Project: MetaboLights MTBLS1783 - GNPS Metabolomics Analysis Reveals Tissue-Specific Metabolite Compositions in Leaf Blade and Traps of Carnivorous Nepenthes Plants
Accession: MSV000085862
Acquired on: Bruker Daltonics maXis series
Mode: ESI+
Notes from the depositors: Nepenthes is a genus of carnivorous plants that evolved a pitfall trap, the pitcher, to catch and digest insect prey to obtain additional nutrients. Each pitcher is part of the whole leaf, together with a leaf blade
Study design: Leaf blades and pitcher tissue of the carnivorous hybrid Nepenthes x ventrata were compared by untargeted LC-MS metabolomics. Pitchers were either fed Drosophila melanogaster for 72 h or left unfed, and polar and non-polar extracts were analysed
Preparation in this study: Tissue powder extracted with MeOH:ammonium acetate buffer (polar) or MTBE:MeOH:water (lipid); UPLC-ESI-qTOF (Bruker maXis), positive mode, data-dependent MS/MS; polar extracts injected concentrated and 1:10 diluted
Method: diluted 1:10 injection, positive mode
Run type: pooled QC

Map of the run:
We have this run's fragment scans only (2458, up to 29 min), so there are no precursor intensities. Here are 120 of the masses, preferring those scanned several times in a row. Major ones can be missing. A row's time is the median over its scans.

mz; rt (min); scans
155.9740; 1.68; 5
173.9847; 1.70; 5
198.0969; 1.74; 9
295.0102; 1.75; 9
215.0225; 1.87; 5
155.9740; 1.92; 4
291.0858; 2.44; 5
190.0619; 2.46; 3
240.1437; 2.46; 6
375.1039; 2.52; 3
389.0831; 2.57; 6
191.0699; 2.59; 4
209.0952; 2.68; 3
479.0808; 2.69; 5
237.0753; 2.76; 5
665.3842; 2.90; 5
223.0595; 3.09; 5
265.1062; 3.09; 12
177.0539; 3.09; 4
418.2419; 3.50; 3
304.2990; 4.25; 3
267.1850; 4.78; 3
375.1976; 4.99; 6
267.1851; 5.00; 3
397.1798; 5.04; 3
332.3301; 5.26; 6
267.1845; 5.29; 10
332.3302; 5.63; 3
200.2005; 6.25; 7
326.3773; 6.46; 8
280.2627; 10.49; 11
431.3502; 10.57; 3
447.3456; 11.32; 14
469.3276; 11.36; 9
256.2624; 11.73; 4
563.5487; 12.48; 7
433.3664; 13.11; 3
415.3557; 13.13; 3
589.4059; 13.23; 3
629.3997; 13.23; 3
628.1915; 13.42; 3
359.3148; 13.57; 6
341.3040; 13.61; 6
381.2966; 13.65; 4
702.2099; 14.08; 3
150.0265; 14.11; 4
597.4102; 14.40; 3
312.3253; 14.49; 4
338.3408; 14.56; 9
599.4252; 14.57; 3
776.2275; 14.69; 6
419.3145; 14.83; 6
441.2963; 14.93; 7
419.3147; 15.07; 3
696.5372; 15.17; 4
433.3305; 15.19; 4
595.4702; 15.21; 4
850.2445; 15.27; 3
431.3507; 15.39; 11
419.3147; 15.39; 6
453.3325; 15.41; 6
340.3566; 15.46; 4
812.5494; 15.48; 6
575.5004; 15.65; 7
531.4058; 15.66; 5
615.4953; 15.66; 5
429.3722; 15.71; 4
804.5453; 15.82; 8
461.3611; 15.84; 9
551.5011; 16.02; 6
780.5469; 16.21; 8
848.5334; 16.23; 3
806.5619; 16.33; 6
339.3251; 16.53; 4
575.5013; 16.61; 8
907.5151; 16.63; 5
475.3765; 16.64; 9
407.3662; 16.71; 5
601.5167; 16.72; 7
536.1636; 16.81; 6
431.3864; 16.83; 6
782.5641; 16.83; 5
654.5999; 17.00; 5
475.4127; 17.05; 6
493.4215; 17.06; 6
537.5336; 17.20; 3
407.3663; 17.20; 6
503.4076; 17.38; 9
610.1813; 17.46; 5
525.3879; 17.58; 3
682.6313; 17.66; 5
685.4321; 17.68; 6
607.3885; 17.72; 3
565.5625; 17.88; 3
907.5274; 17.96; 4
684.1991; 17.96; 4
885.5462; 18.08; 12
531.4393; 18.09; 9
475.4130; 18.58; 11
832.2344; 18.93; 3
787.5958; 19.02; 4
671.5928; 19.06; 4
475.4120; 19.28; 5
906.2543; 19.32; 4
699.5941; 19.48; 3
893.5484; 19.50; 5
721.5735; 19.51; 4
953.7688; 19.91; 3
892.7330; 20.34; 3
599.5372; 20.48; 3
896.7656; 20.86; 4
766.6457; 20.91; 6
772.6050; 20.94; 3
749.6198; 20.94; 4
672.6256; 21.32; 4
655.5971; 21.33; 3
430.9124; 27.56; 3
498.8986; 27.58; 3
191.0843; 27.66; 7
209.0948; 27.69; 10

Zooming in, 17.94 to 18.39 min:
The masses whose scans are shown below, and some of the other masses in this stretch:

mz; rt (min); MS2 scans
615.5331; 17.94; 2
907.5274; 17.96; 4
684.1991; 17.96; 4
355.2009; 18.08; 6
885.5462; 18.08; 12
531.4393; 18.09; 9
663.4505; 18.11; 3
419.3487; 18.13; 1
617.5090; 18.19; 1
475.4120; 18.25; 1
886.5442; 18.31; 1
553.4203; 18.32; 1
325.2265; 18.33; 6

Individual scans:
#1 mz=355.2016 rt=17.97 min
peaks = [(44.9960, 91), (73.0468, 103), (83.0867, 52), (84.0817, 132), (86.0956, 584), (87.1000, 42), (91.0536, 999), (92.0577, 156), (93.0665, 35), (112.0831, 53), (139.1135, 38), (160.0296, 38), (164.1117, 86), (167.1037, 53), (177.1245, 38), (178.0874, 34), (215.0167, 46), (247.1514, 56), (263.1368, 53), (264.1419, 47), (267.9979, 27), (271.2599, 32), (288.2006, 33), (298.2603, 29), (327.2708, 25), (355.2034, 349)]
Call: Tentative composition C21H27N2O3+. This scan alone may not settle the call. Confidence 0.65.
Assigned peaks: 355.2034 = C21H27N2O3+ precursor; 91.0536 = C7H7+; 86.0956 = C5H12N+; 84.0817 = C5H10N+; 44.9960 = CHO2+

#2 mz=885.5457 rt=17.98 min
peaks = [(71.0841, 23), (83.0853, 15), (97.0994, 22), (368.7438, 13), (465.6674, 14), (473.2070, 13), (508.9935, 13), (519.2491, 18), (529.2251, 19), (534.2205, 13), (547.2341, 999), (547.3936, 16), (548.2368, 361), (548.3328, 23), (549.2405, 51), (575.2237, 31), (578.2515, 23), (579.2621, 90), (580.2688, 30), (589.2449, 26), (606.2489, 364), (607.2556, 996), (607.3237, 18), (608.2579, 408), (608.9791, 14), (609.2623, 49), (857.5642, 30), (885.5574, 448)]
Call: Ion C55H73N4O6+, likely [M+H]+ of C55H72N4O6; structure open. Confidence 0.89. Likely class: Tetrapyrroles and derivatives.
Assigned peaks: 885.5574 = C55H73N4O6+ precursor; 607.2556 = C35H35N4O6+; 606.2489 = C35H34N4O6+•; 579.2621 = C34H35N4O5+; 547.2341 = C33H31N4O4+

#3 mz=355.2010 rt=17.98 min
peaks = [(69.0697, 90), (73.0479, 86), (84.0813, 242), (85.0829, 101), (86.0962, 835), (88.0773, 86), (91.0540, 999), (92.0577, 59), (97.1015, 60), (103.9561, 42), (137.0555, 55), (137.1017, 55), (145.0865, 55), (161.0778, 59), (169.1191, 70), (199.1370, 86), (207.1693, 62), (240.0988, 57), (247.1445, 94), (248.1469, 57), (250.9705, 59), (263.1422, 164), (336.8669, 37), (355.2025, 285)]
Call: Tentative composition C21H27N2O3+. This scan alone may not settle the call. Confidence 0.67.
Assigned peaks: 355.2025 = C21H27N2O3+ precursor; 263.1422 = C19H19O+; 247.1445 = C14H19N2O2+; 145.0865 = C7H13O3+; 97.1015 = C7H13+; 91.0540 = C7H7+; 86.0962 = C5H12N+; 84.0813 = C5H10N+; 69.0697 = C5H9+

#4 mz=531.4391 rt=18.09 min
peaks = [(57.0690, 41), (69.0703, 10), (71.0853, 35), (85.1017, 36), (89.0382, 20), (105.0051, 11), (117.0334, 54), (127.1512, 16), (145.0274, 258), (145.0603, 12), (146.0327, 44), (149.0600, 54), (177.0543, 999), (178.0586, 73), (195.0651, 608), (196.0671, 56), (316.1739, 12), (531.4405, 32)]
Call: Composition C34H59O4+; not identified further. Confidence 0.99. Likely class: Cinnamic acids and derivatives.
Assigned peaks: 531.4405 = C34H59O4+ precursor; 195.0651 = C10H11O4+; 177.0543 = C10H9O3+; 149.0600 = C9H9O2+; 145.0274 = C9H5O2+; 117.0334 = C8H5O+; 57.0690 = C4H9+

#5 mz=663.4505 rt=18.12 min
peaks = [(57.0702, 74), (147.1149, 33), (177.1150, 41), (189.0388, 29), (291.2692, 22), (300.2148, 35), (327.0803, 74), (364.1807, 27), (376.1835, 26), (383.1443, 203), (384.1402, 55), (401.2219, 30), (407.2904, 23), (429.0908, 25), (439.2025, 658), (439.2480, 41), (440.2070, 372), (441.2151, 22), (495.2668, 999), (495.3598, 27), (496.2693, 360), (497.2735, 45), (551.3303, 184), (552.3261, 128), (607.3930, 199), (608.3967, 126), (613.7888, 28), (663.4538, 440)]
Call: Tentatively Tris(2,4-di-tert-butylphenyl)phosphate, CC(C)(C)c1ccc(OP(=O)(Oc2ccc(C(C)(C)C)cc2C(C)(C)C)Oc2ccc(C(C)(C)C)cc2C(C)(C)C)c(C(C)(C)C)c1 or a related isomer (C42H63O4P, [M+H]+). Confidence 0.60.
Possible structures for C42H63O4P [M+H]+ (probability): Tris(2,4-di-tert-butylphenyl)phosphate, CC(C)(C)c1ccc(OP(=O)(Oc2ccc(C(C)(C)C)cc2C(C)(C)C)Oc2ccc(C(C)(C)C)cc2C(C)(C)C)c(C(C)(C)C)c1, p=0.41; tris(3,5-ditert-butylphenyl) phosphate, CC(C)(C)c1cc(OP(=O)(Oc2cc(C(C)(C)C)cc(C(C)(C)C)c2)Oc2cc(C(C)(C)C)cc(C(C)(C)C)c2)cc(C(C)(C)C)c1, p=0.04; none of these, p=0.55
Assigned peaks: 663.4538 = C42H64O4P+ precursor; 608.3967 = C38H57O4P+•; 607.3930 = C38H56O4P+; 551.3303 = C34H48O4P+; 495.2668 = C30H40O4P+; 439.2025 = C26H32O4P+; 57.0702 = C4H9+

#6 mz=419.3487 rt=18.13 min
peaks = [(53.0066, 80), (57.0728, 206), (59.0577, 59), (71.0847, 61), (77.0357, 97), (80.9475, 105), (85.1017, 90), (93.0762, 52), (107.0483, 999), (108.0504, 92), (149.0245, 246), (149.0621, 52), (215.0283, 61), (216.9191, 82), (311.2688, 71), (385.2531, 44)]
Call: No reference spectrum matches. Candidate ion formulas, none certain: C27H47O3+ 0.15. Low-mass fragments fit 85.1017 C6H13+, 71.0847 C5H11+.

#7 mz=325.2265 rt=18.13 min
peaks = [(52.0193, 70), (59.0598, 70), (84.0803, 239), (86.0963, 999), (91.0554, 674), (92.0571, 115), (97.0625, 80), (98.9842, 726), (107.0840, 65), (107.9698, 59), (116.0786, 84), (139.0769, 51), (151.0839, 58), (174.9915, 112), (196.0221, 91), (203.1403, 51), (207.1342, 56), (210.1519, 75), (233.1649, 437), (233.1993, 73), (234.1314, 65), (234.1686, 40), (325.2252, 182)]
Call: Composition C21H29N2O+; not identified further. This scan alone may not settle the call. Confidence 0.98.
Assigned peaks: 325.2252 = C21H29N2O+ precursor; 233.1649 = C14H21N2O+; 86.0963 = C5H12N+; 84.0803 = C5H10N+; 59.0598 = C2H7N2+

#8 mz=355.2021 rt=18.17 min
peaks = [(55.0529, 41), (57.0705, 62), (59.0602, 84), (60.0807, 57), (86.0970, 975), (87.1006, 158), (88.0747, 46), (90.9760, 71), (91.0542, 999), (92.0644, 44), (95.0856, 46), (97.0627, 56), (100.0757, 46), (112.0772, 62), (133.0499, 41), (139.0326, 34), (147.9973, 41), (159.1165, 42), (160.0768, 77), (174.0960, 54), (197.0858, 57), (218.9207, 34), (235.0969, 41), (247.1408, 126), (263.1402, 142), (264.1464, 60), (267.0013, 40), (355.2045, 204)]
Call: Tentative composition C21H27N2O3+. This scan alone may not settle the call. Confidence 0.66.
Assigned peaks: 355.2045 = C21H27N2O3+ precursor; 263.1402 = C14H19N2O3+; 159.1165 = C12H15+; 100.0757 = C5H10NO+; 95.0856 = C7H11+; 91.0542 = C7H7+; 88.0747 = C4H10NO+; 86.0970 = C5H12N+; 60.0807 = C3H10N+; 59.0602 = C2H7N2+; 57.0705 = C4H9+

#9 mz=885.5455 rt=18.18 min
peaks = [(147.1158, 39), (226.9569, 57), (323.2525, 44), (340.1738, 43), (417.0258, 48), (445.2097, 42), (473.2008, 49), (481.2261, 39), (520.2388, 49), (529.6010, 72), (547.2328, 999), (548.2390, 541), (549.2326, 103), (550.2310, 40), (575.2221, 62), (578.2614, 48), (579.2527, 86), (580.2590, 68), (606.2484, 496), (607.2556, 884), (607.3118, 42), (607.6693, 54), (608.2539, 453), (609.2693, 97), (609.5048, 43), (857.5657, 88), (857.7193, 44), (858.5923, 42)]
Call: Ion C55H73N4O6+, likely [M+H]+ of C55H72N4O6; structure open. Confidence 0.87.
Assigned peaks: 609.2693 = C35H37N4O6+; 607.2556 = C35H35N4O6+; 606.2484 = C35H34N4O6+•; 578.2614 = C35H36N3O5+; 550.2310 = C33H32N3O5+; 548.2390 = C35H34NO5+; 547.2328 = C33H31N4O4+; 473.2008 = C35H25N2+; 340.1738 = C17H26NO6+; 323.2525 = C15H35N2O5+

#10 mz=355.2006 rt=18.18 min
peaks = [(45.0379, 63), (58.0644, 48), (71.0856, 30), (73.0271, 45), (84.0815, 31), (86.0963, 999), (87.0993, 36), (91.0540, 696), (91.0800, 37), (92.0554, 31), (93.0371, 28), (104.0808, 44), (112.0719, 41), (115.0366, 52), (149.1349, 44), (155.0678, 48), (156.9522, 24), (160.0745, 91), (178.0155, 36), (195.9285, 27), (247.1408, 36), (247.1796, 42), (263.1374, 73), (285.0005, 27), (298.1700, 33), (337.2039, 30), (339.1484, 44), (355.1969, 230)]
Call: Tentative composition C21H27N2O3+. This scan alone may not settle the call. Confidence 0.68.
Assigned peaks: 263.1374 = C14H19N2O3+; 247.1796 = C15H23N2O+; 160.0745 = C10H10NO+; 91.0540 = C7H7+; 86.0963 = C5H12N+; 58.0644 = C3H8N+

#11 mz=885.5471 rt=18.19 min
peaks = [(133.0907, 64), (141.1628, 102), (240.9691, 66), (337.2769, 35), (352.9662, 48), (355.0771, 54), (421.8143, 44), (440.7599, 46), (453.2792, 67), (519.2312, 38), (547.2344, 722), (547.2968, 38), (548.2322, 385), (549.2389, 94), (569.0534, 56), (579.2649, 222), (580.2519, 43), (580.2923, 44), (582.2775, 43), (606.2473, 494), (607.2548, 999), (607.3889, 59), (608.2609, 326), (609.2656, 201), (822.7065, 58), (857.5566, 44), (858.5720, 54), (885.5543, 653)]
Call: Ion C55H73N4O6+, likely [M+H]+ of C55H72N4O6; structure open. Confidence 0.87.
Assigned peaks: 885.5543 = C55H73N4O6+ precursor; 857.5566 = C54H73N4O5+; 607.2548 = C35H35N4O6+; 606.2473 = C35H34N4O6+•; 582.2775 = C38H36N3O3+; 548.2322 = C34H32N2O5+•; 547.2344 = C33H31N4O4+; 453.2792 = C32H37O2+; 141.1628 = C10H21+

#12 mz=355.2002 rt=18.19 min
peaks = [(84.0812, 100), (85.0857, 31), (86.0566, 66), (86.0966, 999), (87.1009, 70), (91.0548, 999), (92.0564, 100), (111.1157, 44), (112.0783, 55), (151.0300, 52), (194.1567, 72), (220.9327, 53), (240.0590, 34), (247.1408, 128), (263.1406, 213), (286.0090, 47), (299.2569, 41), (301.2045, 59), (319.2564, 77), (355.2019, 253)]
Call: Tentative composition C21H27N2O3+. This scan alone may not settle the call. Confidence 0.69.
Assigned peaks: 355.2019 = C21H27N2O3+ precursor; 111.1157 = C8H15+; 91.0548 = C7H7+; 86.0966 = C5H12N+; 84.0812 = C5H10N+

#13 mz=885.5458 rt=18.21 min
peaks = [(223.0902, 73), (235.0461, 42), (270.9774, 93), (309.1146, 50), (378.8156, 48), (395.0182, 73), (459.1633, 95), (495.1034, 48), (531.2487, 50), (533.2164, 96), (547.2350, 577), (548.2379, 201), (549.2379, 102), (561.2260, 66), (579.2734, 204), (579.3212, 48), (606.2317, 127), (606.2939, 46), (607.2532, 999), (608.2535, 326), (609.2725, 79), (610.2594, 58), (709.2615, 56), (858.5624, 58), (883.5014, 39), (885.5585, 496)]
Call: Ion C55H73N4O6+, likely [M+H]+ of C55H72N4O6; structure open. Confidence 0.82.
Assigned peaks: 885.5585 = C55H73N4O6+ precursor; 609.2725 = C35H37N4O6+; 607.2532 = C35H35N4O6+; 606.2939 = C37H40N3O5+; 579.2734 = C37H39O6+; 561.2260 = C36H33O6+; 547.2350 = C33H31N4O4+; 533.2164 = C32H29N4O4+; 531.2487 = C31H35N2O6+; 459.1633 = C25H23N4O5+; 235.0461 = C9H7N4O4+

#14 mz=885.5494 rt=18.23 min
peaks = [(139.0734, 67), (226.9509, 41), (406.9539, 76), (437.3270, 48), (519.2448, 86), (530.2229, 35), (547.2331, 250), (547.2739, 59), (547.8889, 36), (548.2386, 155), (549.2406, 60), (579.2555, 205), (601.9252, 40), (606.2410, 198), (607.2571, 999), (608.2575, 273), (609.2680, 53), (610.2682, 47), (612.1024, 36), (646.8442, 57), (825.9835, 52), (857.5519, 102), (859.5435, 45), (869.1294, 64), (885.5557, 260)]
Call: Ion C55H73N4O6+, likely [M+H]+ of C55H72N4O6; structure open. Confidence 0.86. Likely class: Tetrapyrroles and derivatives.
Assigned peaks: 885.5557 = C55H73N4O6+ precursor; 857.5519 = C54H73N4O5+; 609.2680 = C35H37N4O6+; 607.2571 = C35H35N4O6+; 548.2386 = C33H32N4O4+•; 547.2331 = C33H31N4O4+

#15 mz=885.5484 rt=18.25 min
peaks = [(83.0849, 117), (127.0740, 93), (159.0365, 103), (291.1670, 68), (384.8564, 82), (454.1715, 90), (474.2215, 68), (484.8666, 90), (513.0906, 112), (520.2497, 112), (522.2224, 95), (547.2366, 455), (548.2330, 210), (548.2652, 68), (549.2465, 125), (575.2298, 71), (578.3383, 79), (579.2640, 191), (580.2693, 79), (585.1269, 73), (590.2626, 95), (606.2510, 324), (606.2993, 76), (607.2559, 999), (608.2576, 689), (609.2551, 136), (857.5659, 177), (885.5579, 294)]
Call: Ion C55H73N4O6+, likely [M+H]+ of C55H72N4O6; structure open. Confidence 0.85.
Assigned peaks: 885.5579 = C55H73N4O6+ precursor; 607.2559 = C35H35N4O6+; 606.2993 = C37H40N3O5+; 590.2626 = C36H36N3O5+; 579.2640 = C36H37NO6+•; 575.2298 = C34H31N4O5+; 549.2465 = C33H33N4O4+; 548.2330 = C34H32N2O5+•; 547.2366 = C33H31N4O4+; 520.2497 = C34H34NO4+; 474.2215 = C36H28N+; 291.1670 = C11H23N4O5+; 83.0849 = C6H11+

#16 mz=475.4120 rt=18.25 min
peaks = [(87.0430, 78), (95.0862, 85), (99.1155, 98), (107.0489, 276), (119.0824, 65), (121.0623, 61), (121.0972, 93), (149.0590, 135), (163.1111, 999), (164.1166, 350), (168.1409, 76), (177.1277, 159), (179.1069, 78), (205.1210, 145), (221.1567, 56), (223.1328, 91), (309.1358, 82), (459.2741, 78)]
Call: Tentative composition C31H55O3+. Confidence 0.89.
Possible structures for C31H54O3 [M+H]+ (probability): octadecyl 3-(3-tert-butyl-4-hydroxyphenyl)propanoate, CCCCCCCCCCCCCCCCCCOC(=O)CCc1ccc(O)c(C(C)(C)C)c1, p=0.34; octadecyl 3-(4-tert-butyl-2-hydroxyphenyl)propanoate, CCCCCCCCCCCCCCCCCCOC(=O)CCc1ccc(C(C)(C)C)cc1O, p=0.09; octadecyl 3-(2-butyl-4-hydroxyphenyl)propanoate, CCCCCCCCCCCCCCCCCCOC(=O)CCc1ccc(O)cc1CCCC, p=0.08; octadecan-2-yl 3-(3-tert-butyl-4-hydroxyphenyl)propanoate, CCCCCCCCCCCCCCCCC(C)OC(=O)CCc1ccc(O)c(C(C)(C)C)c1, p=0.07; octadecyl 3-(2-tert-butyl-4-hydroxyphenyl)propanoate, CCCCCCCCCCCCCCCCCCOC(=O)CCc1ccc(O)cc1C(C)(C)C, p=0.06; none of these, p=0.36
Assigned peaks: 223.1328 = C13H19O3+; 205.1210 = C13H17O2+; 179.1069 = C11H15O2+; 177.1277 = C12H17O+; 163.1111 = C11H15O+; 149.0590 = C9H9O2+; 107.0489 = C7H7O+; 95.0862 = C7H11+; 87.0430 = C4H7O2+

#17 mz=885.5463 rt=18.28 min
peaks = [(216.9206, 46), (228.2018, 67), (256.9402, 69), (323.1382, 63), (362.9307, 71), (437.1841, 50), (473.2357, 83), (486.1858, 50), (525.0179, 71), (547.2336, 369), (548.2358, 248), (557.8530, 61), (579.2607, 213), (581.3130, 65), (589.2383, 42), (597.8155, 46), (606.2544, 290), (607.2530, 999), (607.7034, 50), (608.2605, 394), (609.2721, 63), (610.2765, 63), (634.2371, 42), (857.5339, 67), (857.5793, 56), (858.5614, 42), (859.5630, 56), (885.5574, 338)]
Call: Ion C55H73N4O6+, likely [M+H]+ of C55H72N4O6; structure open. Confidence 0.85.
Assigned peaks: 885.5574 = C55H73N4O6+ precursor; 609.2721 = C35H37N4O6+; 608.2605 = C35H36N4O6+•; 607.2530 = C35H35N4O6+; 579.2607 = C34H35N4O5+; 547.2336 = C33H31N4O4+; 486.1858 = C36H24NO+; 473.2357 = C31H29N4O+; 323.1382 = C19H19N2O3+

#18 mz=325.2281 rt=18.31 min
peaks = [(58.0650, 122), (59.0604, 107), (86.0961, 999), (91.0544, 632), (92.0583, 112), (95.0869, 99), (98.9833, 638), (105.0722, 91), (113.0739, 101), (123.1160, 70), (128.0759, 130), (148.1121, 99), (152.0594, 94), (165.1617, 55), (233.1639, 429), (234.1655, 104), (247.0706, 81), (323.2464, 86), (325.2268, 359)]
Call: [M]+ of C21H29N2O, probably Denatonium, CC[N+](CC)(CC(=O)Nc1c(C)cccc1C)Cc1ccccc1. Confidence 0.86. Likely class: Carboxylic acids and derivatives.
Possible structures for C21H29N2O [M]+ (probability): Denatonium, CC[N+](CC)(CC(=O)Nc1c(C)cccc1C)Cc1ccccc1, p=0.86; none of these, p=0.14
Assigned peaks: 325.2268 = C21H29N2O+ precursor; 233.1639 = C14H21N2O+; 148.1121 = C10H14N+; 123.1160 = C9H15+; 91.0544 = C7H7+ benzyl/tropylium; 86.0961 = C5H12N+; 59.0604 = C2H7N2+; 58.0650 = C3H8N+

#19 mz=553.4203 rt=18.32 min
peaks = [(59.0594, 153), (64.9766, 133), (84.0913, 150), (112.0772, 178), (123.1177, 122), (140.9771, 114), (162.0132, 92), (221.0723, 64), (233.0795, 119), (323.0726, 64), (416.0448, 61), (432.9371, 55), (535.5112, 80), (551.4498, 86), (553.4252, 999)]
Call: Composition C34H58NaO4+; not identified further. Another ion of the same compound would help confirm this.

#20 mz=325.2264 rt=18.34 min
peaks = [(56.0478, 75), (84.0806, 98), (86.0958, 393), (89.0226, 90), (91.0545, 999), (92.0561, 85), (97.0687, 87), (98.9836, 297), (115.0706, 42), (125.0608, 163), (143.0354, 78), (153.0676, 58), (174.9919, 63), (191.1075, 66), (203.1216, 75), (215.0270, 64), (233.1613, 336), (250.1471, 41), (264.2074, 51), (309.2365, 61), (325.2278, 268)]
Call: Composition C21H29N2O+; not identified further. This scan alone may not settle the call. Confidence 0.97.
Assigned peaks: 325.2278 = C21H29N2O+ precursor; 91.0545 = C7H7+; 86.0958 = C5H12N+; 84.0806 = C5H10N+

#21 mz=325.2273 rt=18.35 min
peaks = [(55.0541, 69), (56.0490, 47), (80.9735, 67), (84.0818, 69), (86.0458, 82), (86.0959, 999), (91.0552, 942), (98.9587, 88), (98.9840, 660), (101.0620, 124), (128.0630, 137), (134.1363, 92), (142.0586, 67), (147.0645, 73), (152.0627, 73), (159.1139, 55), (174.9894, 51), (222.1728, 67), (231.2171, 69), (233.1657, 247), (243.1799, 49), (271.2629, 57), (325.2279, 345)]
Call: Composition C21H29N2O+; not identified further. This scan alone may not settle the call.

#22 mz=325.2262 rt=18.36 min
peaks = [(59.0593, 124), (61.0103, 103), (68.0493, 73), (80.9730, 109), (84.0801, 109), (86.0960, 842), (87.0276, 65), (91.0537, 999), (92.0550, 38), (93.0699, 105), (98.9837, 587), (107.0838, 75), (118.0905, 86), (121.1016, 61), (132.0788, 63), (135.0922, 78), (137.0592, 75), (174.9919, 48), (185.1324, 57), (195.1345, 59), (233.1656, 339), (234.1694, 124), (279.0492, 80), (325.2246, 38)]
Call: [M]+ of C21H29N2O, probably Denatonium, CC[N+](CC)(CC(=O)Nc1c(C)cccc1C)Cc1ccccc1. Confidence 0.87. Likely class: Carboxylic acids and derivatives.
Possible structures for C21H29N2O [M]+ (probability): Denatonium, CC[N+](CC)(CC(=O)Nc1c(C)cccc1C)Cc1ccccc1, p=0.87; none of these, p=0.13
Assigned peaks: 325.2246 = C21H29N2O+ precursor; 233.1656 = C14H21N2O+; 185.1324 = C14H17+; 135.0922 = C8H11N2+; 121.1016 = C9H13+; 93.0699 = C7H9+ (piece *Cc1ccccc1); 91.0537 = C7H7+ benzyl/tropylium; 86.0960 = C5H12N+; 84.0801 = C5H10N+; 68.0493 = C4H6N+; 59.0593 = C2H7N2+

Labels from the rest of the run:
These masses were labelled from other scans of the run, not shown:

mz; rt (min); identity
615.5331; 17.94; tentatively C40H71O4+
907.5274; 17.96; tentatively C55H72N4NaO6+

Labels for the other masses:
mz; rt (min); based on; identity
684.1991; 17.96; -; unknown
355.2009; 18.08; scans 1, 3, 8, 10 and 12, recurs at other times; tentatively C21H27N2O3+ (perhaps background, or a peak's tail)
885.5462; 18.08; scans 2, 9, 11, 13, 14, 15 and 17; probably C55H72N4O6 [M+H]+
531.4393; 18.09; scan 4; C34H59O4+
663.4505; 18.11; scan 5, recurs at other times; tentatively Tris(2,4-di-tert-butylphenyl)phosphate or an isomer, C42H63O4P [M+H]+, usually a lab contaminant (perhaps background, or a peak's tail)
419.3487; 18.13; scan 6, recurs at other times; unknown (perhaps background, or a peak's tail)
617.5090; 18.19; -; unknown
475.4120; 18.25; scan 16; tentatively C31H55O3+
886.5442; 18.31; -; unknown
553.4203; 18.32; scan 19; probably C34H58NaO4+
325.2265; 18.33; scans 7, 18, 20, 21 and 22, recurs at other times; likely Denatonium, C21H29N2O [M]+, usually a lab contaminant (perhaps background, or a peak's tail)